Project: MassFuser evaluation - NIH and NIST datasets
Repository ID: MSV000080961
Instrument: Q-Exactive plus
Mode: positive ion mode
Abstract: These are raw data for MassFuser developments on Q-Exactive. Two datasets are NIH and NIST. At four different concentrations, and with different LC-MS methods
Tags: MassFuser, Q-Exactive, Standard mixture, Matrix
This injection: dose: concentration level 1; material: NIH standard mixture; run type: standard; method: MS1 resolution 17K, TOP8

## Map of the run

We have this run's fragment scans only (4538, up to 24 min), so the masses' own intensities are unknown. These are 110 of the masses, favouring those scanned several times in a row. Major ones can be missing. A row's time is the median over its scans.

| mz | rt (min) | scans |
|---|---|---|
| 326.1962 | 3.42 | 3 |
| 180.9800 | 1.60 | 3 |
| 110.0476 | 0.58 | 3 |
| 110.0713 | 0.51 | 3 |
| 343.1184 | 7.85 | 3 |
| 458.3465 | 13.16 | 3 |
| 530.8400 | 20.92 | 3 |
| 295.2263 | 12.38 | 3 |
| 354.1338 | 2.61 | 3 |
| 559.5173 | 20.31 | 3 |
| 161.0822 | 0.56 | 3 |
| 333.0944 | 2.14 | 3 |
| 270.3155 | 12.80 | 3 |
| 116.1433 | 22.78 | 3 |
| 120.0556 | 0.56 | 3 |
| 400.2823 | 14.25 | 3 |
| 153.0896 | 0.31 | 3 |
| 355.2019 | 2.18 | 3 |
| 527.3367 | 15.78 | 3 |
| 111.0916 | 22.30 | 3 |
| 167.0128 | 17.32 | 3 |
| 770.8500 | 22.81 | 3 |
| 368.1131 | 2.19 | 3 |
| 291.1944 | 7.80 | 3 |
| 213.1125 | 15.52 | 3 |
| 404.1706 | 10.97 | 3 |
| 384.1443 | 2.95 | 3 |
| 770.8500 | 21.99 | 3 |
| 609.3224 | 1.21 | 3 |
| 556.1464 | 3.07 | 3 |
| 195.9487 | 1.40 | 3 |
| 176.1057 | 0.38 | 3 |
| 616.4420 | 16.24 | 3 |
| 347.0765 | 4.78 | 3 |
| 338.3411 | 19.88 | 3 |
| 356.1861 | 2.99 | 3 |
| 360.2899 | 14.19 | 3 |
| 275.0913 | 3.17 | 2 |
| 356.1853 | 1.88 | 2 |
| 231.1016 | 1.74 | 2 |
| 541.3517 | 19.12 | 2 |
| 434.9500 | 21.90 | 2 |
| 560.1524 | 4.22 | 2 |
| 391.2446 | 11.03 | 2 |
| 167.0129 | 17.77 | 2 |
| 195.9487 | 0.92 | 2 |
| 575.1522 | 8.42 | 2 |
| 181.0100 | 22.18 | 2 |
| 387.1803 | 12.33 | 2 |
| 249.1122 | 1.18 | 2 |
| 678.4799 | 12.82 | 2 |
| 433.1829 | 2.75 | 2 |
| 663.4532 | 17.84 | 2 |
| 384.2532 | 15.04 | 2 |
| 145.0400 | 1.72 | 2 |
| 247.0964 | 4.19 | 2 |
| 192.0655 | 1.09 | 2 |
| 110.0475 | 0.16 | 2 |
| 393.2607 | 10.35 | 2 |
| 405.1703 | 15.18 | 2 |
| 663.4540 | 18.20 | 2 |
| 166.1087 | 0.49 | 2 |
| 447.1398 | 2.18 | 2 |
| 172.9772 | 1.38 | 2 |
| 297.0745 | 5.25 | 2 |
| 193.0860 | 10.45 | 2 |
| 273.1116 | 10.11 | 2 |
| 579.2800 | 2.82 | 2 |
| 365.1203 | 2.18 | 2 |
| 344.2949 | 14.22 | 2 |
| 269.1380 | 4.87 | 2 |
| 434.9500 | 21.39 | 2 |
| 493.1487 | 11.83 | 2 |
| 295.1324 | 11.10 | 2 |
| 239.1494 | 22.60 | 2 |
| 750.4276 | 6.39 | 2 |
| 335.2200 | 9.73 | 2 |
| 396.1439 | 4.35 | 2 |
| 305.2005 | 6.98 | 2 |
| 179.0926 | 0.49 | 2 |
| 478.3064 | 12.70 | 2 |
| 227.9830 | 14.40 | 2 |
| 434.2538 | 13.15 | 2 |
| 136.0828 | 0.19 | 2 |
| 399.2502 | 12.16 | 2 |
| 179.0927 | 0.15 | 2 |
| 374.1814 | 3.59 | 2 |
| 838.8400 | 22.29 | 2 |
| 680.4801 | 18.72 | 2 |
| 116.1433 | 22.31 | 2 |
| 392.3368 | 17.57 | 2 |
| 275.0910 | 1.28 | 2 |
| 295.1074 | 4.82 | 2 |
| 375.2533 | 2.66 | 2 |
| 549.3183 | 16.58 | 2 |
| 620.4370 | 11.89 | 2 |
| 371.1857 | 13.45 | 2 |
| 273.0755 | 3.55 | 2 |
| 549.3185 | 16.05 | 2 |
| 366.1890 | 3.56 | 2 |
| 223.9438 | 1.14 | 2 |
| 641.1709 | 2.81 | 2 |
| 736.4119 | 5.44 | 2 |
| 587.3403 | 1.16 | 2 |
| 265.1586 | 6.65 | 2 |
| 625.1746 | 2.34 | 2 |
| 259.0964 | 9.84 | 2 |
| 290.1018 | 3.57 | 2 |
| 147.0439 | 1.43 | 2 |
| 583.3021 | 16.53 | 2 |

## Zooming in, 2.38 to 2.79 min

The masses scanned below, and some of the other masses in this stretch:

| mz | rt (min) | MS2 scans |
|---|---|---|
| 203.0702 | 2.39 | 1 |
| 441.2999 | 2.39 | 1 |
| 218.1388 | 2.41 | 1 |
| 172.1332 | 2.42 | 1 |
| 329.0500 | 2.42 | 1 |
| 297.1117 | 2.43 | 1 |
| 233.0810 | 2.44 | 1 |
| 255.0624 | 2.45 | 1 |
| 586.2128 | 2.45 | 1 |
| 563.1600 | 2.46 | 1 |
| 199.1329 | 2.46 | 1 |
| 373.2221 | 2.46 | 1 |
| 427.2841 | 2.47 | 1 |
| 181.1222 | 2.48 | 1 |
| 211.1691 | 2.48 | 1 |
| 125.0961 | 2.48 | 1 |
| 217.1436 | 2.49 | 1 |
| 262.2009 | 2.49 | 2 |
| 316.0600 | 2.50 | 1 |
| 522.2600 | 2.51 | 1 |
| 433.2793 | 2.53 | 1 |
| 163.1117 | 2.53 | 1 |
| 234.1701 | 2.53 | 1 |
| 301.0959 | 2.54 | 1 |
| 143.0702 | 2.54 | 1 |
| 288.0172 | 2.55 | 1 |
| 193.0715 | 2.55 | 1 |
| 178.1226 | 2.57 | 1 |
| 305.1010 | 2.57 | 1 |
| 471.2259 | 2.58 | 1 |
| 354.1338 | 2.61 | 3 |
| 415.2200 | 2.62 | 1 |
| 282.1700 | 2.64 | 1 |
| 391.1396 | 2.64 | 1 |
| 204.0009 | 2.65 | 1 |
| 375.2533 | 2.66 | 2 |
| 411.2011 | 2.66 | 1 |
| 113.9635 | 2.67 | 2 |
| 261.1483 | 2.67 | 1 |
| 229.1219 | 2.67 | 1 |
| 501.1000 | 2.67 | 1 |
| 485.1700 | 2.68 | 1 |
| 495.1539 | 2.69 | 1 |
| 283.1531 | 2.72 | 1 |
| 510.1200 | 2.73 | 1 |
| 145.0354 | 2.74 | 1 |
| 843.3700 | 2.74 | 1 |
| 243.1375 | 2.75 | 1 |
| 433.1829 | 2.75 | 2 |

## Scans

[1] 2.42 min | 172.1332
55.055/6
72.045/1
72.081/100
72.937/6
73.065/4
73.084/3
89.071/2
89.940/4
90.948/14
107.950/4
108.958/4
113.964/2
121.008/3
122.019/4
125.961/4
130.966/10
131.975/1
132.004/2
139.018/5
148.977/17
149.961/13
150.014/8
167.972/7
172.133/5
Tentative composition C9H18NO2+. (p = 0.87).
Peak assignments:
  55.055 C4H7+ loss of C5H11NO2
  72.081 C4H10N+ loss of C5H8O2
  172.133 precursor

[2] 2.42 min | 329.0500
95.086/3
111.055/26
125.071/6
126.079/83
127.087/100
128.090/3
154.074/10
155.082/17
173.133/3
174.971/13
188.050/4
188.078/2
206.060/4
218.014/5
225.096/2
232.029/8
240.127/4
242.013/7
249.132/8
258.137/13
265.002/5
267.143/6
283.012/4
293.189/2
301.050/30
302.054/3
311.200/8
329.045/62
By mass alone: 127.087 C6H11N2O+, 125.071 C6H9N2O+, 111.055 C5H7N2O+.

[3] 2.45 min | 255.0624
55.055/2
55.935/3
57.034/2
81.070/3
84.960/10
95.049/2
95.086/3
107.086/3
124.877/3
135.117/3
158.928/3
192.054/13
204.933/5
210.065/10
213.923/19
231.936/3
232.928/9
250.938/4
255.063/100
The ion is C13H12NaO4+. This ion alone may not settle the call.

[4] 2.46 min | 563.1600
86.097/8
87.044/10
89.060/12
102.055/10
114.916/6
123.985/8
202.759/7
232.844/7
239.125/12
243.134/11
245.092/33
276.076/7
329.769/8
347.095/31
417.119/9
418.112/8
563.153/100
By mass alone: 102.055 C4H8NO2+, 89.060 C4H9O2+, 87.044 C4H7O2+, 86.097 C5H12N+. Often a marker: 89.060 (polyethylene glycol unit), 86.097 (leucine or isoleucine immonium); isomers are possible.

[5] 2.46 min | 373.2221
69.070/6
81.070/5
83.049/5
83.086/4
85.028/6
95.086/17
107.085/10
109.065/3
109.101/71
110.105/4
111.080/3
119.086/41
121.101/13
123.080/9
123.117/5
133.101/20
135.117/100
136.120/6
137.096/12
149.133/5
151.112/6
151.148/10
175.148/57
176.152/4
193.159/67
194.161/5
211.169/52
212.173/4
Likely formula C19H32O7 ([M+H]+, ion C19H33O7+). (p = 0.98).
Peak assignments:
  69.070 C5H9+
  81.070 C6H9+
  83.049 C5H7O+
  85.028 C4H5O2+
  95.086 C7H11+
  107.085 C8H11+
  109.101 C8H13+
  119.086 C9H11+
  121.101 C9H13+
  123.080 C8H11O+
  123.117 C9H15+
  133.101 C10H13+
  135.117 C10H15+
  137.096 C9H13O+
  149.133 C11H17+
  151.112 C10H15O+
  151.148 C11H19+
  175.148 C13H19+ loss of C6H14O7
  193.159 C13H21O+ loss of C6H12O6
  211.169 C13H23O2+ loss of C6H10O5
Candidates for C19H32O7 [M+H]+, with the chance of each:
  CC1=CC(=O)CC(C)(C)C1CCC(C)OC1OC(CO)C(O)C(O)C1O 12%
  none of these 88%

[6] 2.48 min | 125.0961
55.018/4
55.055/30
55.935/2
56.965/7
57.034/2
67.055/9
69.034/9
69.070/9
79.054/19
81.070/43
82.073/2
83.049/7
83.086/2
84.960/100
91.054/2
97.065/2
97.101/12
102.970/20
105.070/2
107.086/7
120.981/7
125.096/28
Likely formula C8H12O ([M+H]+, ion C8H13O+).

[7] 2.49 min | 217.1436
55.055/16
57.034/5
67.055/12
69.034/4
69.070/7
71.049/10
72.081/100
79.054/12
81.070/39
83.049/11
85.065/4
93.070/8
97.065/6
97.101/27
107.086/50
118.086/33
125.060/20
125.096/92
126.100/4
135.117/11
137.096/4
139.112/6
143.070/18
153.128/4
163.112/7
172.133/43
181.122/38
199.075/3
Likely formula C11H20O4 ([M+H]+, ion C11H21O4+). (p = 0.90). Class: Oxolanes.
Peak assignments:
  55.055 C4H7+ loss of C7H14O4
  57.034 C3H5O+ loss of C8H16O3
  67.055 C5H7+ loss of C6H14O4
  69.070 C5H9+ loss of C6H12O4
  71.049 C4H7O+ loss of C7H14O3
  79.054 C6H7+
  81.070 C6H9+ loss of C5H12O4
  83.049 C5H7O+ loss of C6H14O3
  85.065 C5H9O+ loss of C6H12O3
  93.070 C7H9+
  97.065 C6H9O+ loss of C5H12O3
  97.101 C7H13+ loss of C4H8O4
  107.086 C8H11+
  125.096 C8H13O+ loss of C3H8O3
  135.117 C10H15+
  137.096 C9H13O+
  139.112 C9H15O+ loss of C2H6O3
  143.070 C7H11O3+ loss of C4H10O
  163.112 C11H15O+ loss of 3 H2O
  181.122 C11H17O2+ loss of 2 H2O
Candidates for C11H20O4 [M+H]+, with the chance of each:
  CCC(O)CC1CCC(C(C)C(=O)O)O1 21%
  CC(O)C(C)C1CCC(C(C)C(=O)O)O1 (in silico) 9%
  4,6-dihydroxy-3,5,7,8-tetramethyloxocan-2-one, CC1OC(=O)C(C)C(O)C(C)C(O)C1C 5%
  4-hydroxy-7-[(2R)-2-hydroxybutyl]-3-methyloxepan-2-one, CCC(O)CC1CCC(O)C(C)C(=O)O1 3%
  none of these 62%

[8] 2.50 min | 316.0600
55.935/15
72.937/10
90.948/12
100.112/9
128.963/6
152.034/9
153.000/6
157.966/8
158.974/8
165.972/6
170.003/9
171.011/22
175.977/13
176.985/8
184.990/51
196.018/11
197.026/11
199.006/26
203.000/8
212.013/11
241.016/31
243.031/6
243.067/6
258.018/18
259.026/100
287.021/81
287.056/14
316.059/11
Probably not a sample metabolite as such: iron adduct ion, FeC12H20O6+. (p = 0.89)

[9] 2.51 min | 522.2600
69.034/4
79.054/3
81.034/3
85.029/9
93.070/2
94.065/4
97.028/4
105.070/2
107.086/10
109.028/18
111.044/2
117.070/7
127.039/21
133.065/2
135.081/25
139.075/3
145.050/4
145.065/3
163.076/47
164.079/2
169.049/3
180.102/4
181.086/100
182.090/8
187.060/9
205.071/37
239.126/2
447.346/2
By mass alone: 135.081 C9H11O+, 127.039 C6H7O3+, 117.070 C9H9+, 109.028 C6H5O2+, 107.086 C8H11+, 85.029 C4H5O2+. Formula candidates: C29H36N3O6+, score 0.29.

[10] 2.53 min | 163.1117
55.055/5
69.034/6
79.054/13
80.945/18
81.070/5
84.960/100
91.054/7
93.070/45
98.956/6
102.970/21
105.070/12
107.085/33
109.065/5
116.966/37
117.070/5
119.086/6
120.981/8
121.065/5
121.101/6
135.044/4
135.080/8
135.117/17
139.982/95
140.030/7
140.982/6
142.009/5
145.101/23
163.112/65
The ion is C11H15O+. Much of the strong signal is not assigned to this ion.

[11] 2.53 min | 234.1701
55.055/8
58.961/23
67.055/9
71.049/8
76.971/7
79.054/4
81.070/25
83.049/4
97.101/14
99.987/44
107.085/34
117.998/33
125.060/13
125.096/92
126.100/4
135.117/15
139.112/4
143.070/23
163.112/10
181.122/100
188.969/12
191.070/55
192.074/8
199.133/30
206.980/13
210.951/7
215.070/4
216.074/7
Comes out with scan 7, and the two masses fit one molecule, C11H20O4, as [M+H]+ there and [M+NH4]+ here. Tentatively CCC(O)CC1CCC(C(C)C(=O)O)O1 or a related isomer (C11H20O4, [M+NH4]+). (p = 0.54).
Peak assignments:
  55.055 C4H7+ loss of C7H17NO4
  67.055 C5H7+
  71.049 C4H7O+ loss of C7H17NO3
  81.070 C6H9+
  97.101 C7H13+ loss of C4H11NO4
  107.085 C8H11+
  125.060 C7H9O2+
  125.096 C8H13O+
  135.117 C10H15+
  163.112 C11H15O+
  181.122 C11H17O2+ loss of 2 H2O + NH3
  199.133 C11H19O3+ loss of H2O + NH3
Candidates for C11H20O4 [M+NH4]+, with the chance of each:
  CCC(O)CC1CCC(C(C)C(=O)O)O1 38%
  4-hydroxy-6-[(2R)-2-hydroxybutyl]-3,5-dimethyloxan-2-one, CCC(O)CC1OC(=O)C(C)C(O)C1C 12%
  4-hydroxy-7-[(2R)-2-hydroxybutyl]-3-methyloxepan-2-one, CCC(O)CC1CCC(O)C(C)C(=O)O1 4%
  none of these 46%

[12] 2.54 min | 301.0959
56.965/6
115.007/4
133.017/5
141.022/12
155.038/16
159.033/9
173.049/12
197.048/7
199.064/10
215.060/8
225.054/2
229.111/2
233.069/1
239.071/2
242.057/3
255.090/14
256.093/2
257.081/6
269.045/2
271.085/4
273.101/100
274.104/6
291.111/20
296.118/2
Probably not a sample metabolite as such: calcium adduct ion, CaC12H21O6+. (p = 0.72)

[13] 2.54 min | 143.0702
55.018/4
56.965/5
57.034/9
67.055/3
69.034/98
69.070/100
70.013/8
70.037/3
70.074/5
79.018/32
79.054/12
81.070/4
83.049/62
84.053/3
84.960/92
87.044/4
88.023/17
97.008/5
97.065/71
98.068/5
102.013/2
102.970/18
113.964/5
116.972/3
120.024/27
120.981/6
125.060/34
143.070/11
Likely formula C7H10O3 ([M+H]+, ion C7H11O3+). (p = 0.71).
Peak assignments:
  57.034 C3H5O+ loss of C4H6O2
  69.034 C4H5O+ loss of C3H6O2
  69.070 C5H9+ loss of C2H2O3
  79.018 C5H3O+
  79.054 C6H7+ loss of CH2O2 + H2O
  83.049 C5H7O+ loss of C2H4O2
  97.065 C6H9O+ loss of CH2O2
  125.060 C7H9O2+ loss of H2O
  143.070 precursor

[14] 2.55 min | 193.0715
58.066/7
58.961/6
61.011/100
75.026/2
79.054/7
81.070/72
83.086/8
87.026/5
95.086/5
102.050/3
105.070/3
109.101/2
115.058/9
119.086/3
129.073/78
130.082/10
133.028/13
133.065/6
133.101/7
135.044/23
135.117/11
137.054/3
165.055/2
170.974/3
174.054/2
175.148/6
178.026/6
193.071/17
By mass alone: 58.066 C3H8N+. Formula candidates: C8H17OS2+, score 0.49.

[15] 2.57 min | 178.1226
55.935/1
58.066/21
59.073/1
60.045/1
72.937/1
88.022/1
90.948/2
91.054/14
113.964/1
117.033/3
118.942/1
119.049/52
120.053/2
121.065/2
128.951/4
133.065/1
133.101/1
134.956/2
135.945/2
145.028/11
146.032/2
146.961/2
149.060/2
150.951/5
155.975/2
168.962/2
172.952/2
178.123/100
The ion is C11H16NO+. A better scan would help confirm this. (p = 0.98).
Peak assignments:
  58.066 C3H8N+ loss of C8H8O
  91.054 C7H7+ loss of C4H9NO
  119.049 C8H7O+ loss of C3H9N
  121.065 C8H9O+ loss of C3H7N
  178.123 precursor
Candidates for C11H16NO [M]+, with the chance of each:
  (2-formylphenyl)methyl-trimethylazanium, C[N+](C)(C)Cc1ccccc1C=O 21%
  trimethyl(phenacyl)azanium, C[N+](C)(C)CC(=O)c1ccccc1 12%
  (3-formylphenyl)methyl-trimethylazanium, C[N+](C)(C)Cc1cccc(C=O)c1 9%
  (4-formylphenyl)methyl-trimethylazanium, C[N+](C)(C)Cc1ccc(C=O)cc1 5%
  none of these 53%

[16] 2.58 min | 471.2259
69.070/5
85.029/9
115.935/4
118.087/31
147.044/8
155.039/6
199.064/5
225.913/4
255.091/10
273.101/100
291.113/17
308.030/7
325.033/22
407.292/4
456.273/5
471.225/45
By mass alone: 118.087 C5H12NO2+, 85.029 C4H5O2+, 69.070 C5H9+.

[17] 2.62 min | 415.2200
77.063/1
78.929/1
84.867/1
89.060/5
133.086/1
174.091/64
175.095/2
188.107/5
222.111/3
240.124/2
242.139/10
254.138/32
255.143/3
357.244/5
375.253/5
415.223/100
Likely Methyle reserpate, COC(=O)C1C2CC3c4[nH]c5cc(OC)ccc5c4CCN3CC2CC(O)C1OC (C23H30N2O5, [M+H]+). (p = 0.77).
Peak assignments:
  174.091 C11H12NO+
  188.107 C12H14NO+
  242.139 C12H20NO4+ loss of C11H11NO
  254.138 C13H20NO4+ loss of C10H11NO
  415.223 precursor
Candidates for C23H30N2O5 [M+H]+, with the chance of each:
  Methyle reserpate, COC(=O)C1C2CC3c4[nH]c5cc(OC)ccc5c4CCN3CC2CC(O)C1OC 77%
  none of these 23%

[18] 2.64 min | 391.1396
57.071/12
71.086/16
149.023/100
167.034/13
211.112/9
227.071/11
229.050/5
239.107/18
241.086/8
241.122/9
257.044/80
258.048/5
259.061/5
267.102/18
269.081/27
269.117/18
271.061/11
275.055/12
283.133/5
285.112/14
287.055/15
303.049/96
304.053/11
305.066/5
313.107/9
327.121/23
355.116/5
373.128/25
Tentative composition C20H23O8+. The call may need more than this one scan. (p = 0.71).
Peak assignments:
  57.071 C4H9+
  71.086 C5H11+
  149.023 C8H5O3+
  167.034 C8H7O4+
  211.112 C15H15O+ loss of C5H8O7
  227.071 C14H11O3+ loss of C6H12O5
  229.050 C13H9O4+ loss of C7H14O4
  239.107 C16H15O2+ loss of C4H8O6
  241.086 C15H13O3+ loss of C5H10O5
  241.122 C16H17O2+ loss of C4H6O6
  257.044 C14H9O5+ loss of C6H14O3
  259.061 C14H11O5+ loss of C6H12O3
  267.102 C17H15O3+ loss of C3H8O5
  269.081 C16H13O4+ loss of C4H10O4
  269.117 C17H17O3+ loss of C3H6O5
  271.061 C15H11O5+ loss of C5H12O3
  275.055 C14H11O6+ loss of C6H12O2
  283.133 C18H19O3+ loss of C2H4O5
  285.112 C17H17O4+ loss of C3H6O4
  287.055 C15H11O6+ loss of C5H12O2
  303.049 C15H11O7+ loss of C5H12O
  305.066 C15H13O7+ loss of C5H10O
  313.107 C18H17O5+ loss of C2H6O3
  355.116 C20H19O6+ loss of 2 H2O
  373.128 C20H21O7+ loss of H2O

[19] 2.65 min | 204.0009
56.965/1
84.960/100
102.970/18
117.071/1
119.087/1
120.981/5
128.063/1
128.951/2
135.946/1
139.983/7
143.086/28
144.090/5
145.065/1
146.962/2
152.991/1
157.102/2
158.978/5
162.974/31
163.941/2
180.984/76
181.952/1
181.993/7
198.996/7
Likely inorganic or metal-containing ion. (p = 0.80)

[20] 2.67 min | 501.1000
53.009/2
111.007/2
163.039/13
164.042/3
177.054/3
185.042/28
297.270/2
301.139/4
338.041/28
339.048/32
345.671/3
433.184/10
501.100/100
Tentatively Isorhamnetin-3-O-glucoside, COc1cc(-c2oc3cc(O)cc(O)c3c(=O)c2OC2OC(CO)C(O)C(O)C2O)ccc1O or a related isomer (C22H22O12, [M+Na]+). (p = 0.62). Class: Flavonoids.
Peak assignments:
  111.007 C5H3O3+
  163.039 C9H7O3+
  177.054 C10H9O3+
  185.042 C6H10NaO5+
  338.041 C16H11NaO7+•
  339.048 C16H12NaO7+ loss of C6H10O5
  501.100 precursor

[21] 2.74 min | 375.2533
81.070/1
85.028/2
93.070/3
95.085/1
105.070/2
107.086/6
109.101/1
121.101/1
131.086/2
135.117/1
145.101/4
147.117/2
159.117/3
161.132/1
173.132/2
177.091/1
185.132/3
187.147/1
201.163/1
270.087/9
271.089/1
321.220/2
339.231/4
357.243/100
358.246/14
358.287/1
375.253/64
Likely Digitoxigenin, CC12CCC(O)CC1CCC1C2CCC2(C)C(C3=CC(=O)OC3)CCC12O (C23H34O4, [M+H]+). (p = 0.78).
Peak assignments:
  107.086 C8H11+
  145.101 C11H13+
  357.243 C23H33O3+ loss of H2O
  375.253 precursor
Candidates for C23H34O4 [M+H]+, with the chance of each:
  Digitoxigenin, CC12CCC(O)CC1CCC1C2CCC2(C)C(C3=CC(=O)OC3)CCC12O 78%
  CC12CCC(O)CC1CCC1C2CCC2(C)C1CCC2(O)C1=CC(=O)OC1 6%
  none of these 16%

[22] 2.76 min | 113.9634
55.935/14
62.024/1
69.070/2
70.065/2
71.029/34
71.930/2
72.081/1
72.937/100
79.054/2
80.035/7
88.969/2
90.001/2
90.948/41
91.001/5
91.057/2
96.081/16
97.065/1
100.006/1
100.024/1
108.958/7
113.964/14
Probably not a sample metabolite as such: iron adduct ion, FeC2H4NO+. (p = 0.97)

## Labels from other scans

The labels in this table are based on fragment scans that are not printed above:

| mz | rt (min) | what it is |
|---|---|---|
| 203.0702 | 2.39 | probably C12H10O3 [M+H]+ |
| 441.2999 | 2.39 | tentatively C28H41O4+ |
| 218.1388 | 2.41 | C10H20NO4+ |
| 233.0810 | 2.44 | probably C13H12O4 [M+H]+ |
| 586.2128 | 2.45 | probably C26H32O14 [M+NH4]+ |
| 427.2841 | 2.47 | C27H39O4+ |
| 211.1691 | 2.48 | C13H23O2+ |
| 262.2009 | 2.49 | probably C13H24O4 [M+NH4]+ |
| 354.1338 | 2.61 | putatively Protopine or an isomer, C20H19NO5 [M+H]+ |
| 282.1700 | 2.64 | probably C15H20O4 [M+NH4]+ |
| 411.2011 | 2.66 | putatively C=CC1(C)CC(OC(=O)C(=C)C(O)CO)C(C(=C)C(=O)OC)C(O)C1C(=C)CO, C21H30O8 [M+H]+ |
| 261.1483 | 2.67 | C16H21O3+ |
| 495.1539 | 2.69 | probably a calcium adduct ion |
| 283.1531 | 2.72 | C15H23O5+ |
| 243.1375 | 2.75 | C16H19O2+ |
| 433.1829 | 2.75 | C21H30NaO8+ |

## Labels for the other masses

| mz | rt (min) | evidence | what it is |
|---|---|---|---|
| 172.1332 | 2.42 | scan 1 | tentatively C9H18NO2+ |
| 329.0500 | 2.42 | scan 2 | unknown |
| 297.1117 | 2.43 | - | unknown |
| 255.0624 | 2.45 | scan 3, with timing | probably [M+Na]+ of the molecule that gives 233.0810 (C13H12O4) |
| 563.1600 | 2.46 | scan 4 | unknown |
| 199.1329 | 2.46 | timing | probably [M+H-H2O]+ of the molecule that gives 234.1701 (tentatively CCC(O)CC1CCC(C(C)C(=O)O)O1 or an isomer) |
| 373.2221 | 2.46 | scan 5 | probably C19H32O7 [M+H]+ |
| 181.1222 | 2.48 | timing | probably [M+H-2H2O]+ of the molecule that gives 234.1701 (tentatively CCC(O)CC1CCC(C(C)C(=O)O)O1 or an isomer) |
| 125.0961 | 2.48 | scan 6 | probably C8H12O [M+H]+ |
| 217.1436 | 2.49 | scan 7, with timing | probably [M+H]+ of the molecule that gives 234.1701 (tentatively CCC(O)CC1CCC(C(C)C(=O)O)O1 or an isomer) |
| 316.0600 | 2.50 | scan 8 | probably an iron adduct ion |
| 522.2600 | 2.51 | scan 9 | unknown |
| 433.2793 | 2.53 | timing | probably [2M+H]+ of the molecule that gives 234.1701 (tentatively CCC(O)CC1CCC(C(C)C(=O)O)O1 or an isomer) |
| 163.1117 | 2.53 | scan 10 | probably C11H15O+ (the spectrum may be mixed) |
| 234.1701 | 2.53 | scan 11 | tentatively CCC(O)CC1CCC(C(C)C(=O)O)O1 or an isomer, C11H20O4 [M+NH4]+ |
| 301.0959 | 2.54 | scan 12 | probably a calcium adduct ion |
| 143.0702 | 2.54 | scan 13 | probably C7H10O3 [M+H]+ |
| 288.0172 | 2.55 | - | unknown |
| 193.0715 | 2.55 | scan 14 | unknown |
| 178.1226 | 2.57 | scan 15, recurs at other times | probably C11H16NO+ (perhaps background, or a peak's tail) |
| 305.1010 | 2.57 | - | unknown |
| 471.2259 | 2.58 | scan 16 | unknown |
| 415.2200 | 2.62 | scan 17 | likely Methyle reserpate, C23H30N2O5 [M+H]+ |
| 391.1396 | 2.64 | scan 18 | tentatively C20H23O8+ |
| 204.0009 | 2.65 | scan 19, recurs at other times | probably an inorganic or metal-containing ion (perhaps background, or a peak's tail) |
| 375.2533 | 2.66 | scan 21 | likely Digitoxigenin, C23H34O4 [M+H]+ |
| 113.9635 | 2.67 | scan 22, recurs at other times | probably an iron adduct ion (perhaps background, or a peak's tail) |
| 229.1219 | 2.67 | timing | probably [M+H-2H2O]+ of the molecule that gives 282.1700 (C15H20O4) |
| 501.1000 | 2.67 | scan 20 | tentatively Isorhamnetin-3-O-glucoside or an isomer, C22H22O12 [M+Na]+ |
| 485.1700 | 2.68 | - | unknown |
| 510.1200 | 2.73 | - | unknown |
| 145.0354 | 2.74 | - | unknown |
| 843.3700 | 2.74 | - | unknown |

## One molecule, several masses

- At 2.44 min, 2 masses probably come from one molecule, C13H12O4: 233.0810 [M+H]+ and 255.0624 [M+Na]+.
- At 2.53 min, 5 masses probably come from one molecule, tentatively CCC(O)CC1CCC(C(C)C(=O)O)O1 or an isomer (C11H20O4): 234.1701 [M+NH4]+, 217.1436 [M+H]+, 199.1329 [M+H-H2O]+, 181.1222 [M+H-2H2O]+ and 433.2793 [2M+H]+.
- At 2.64 min, 2 masses probably come from one molecule, C15H20O4: 282.1700 [M+NH4]+ and 229.1219 [M+H-2H2O]+.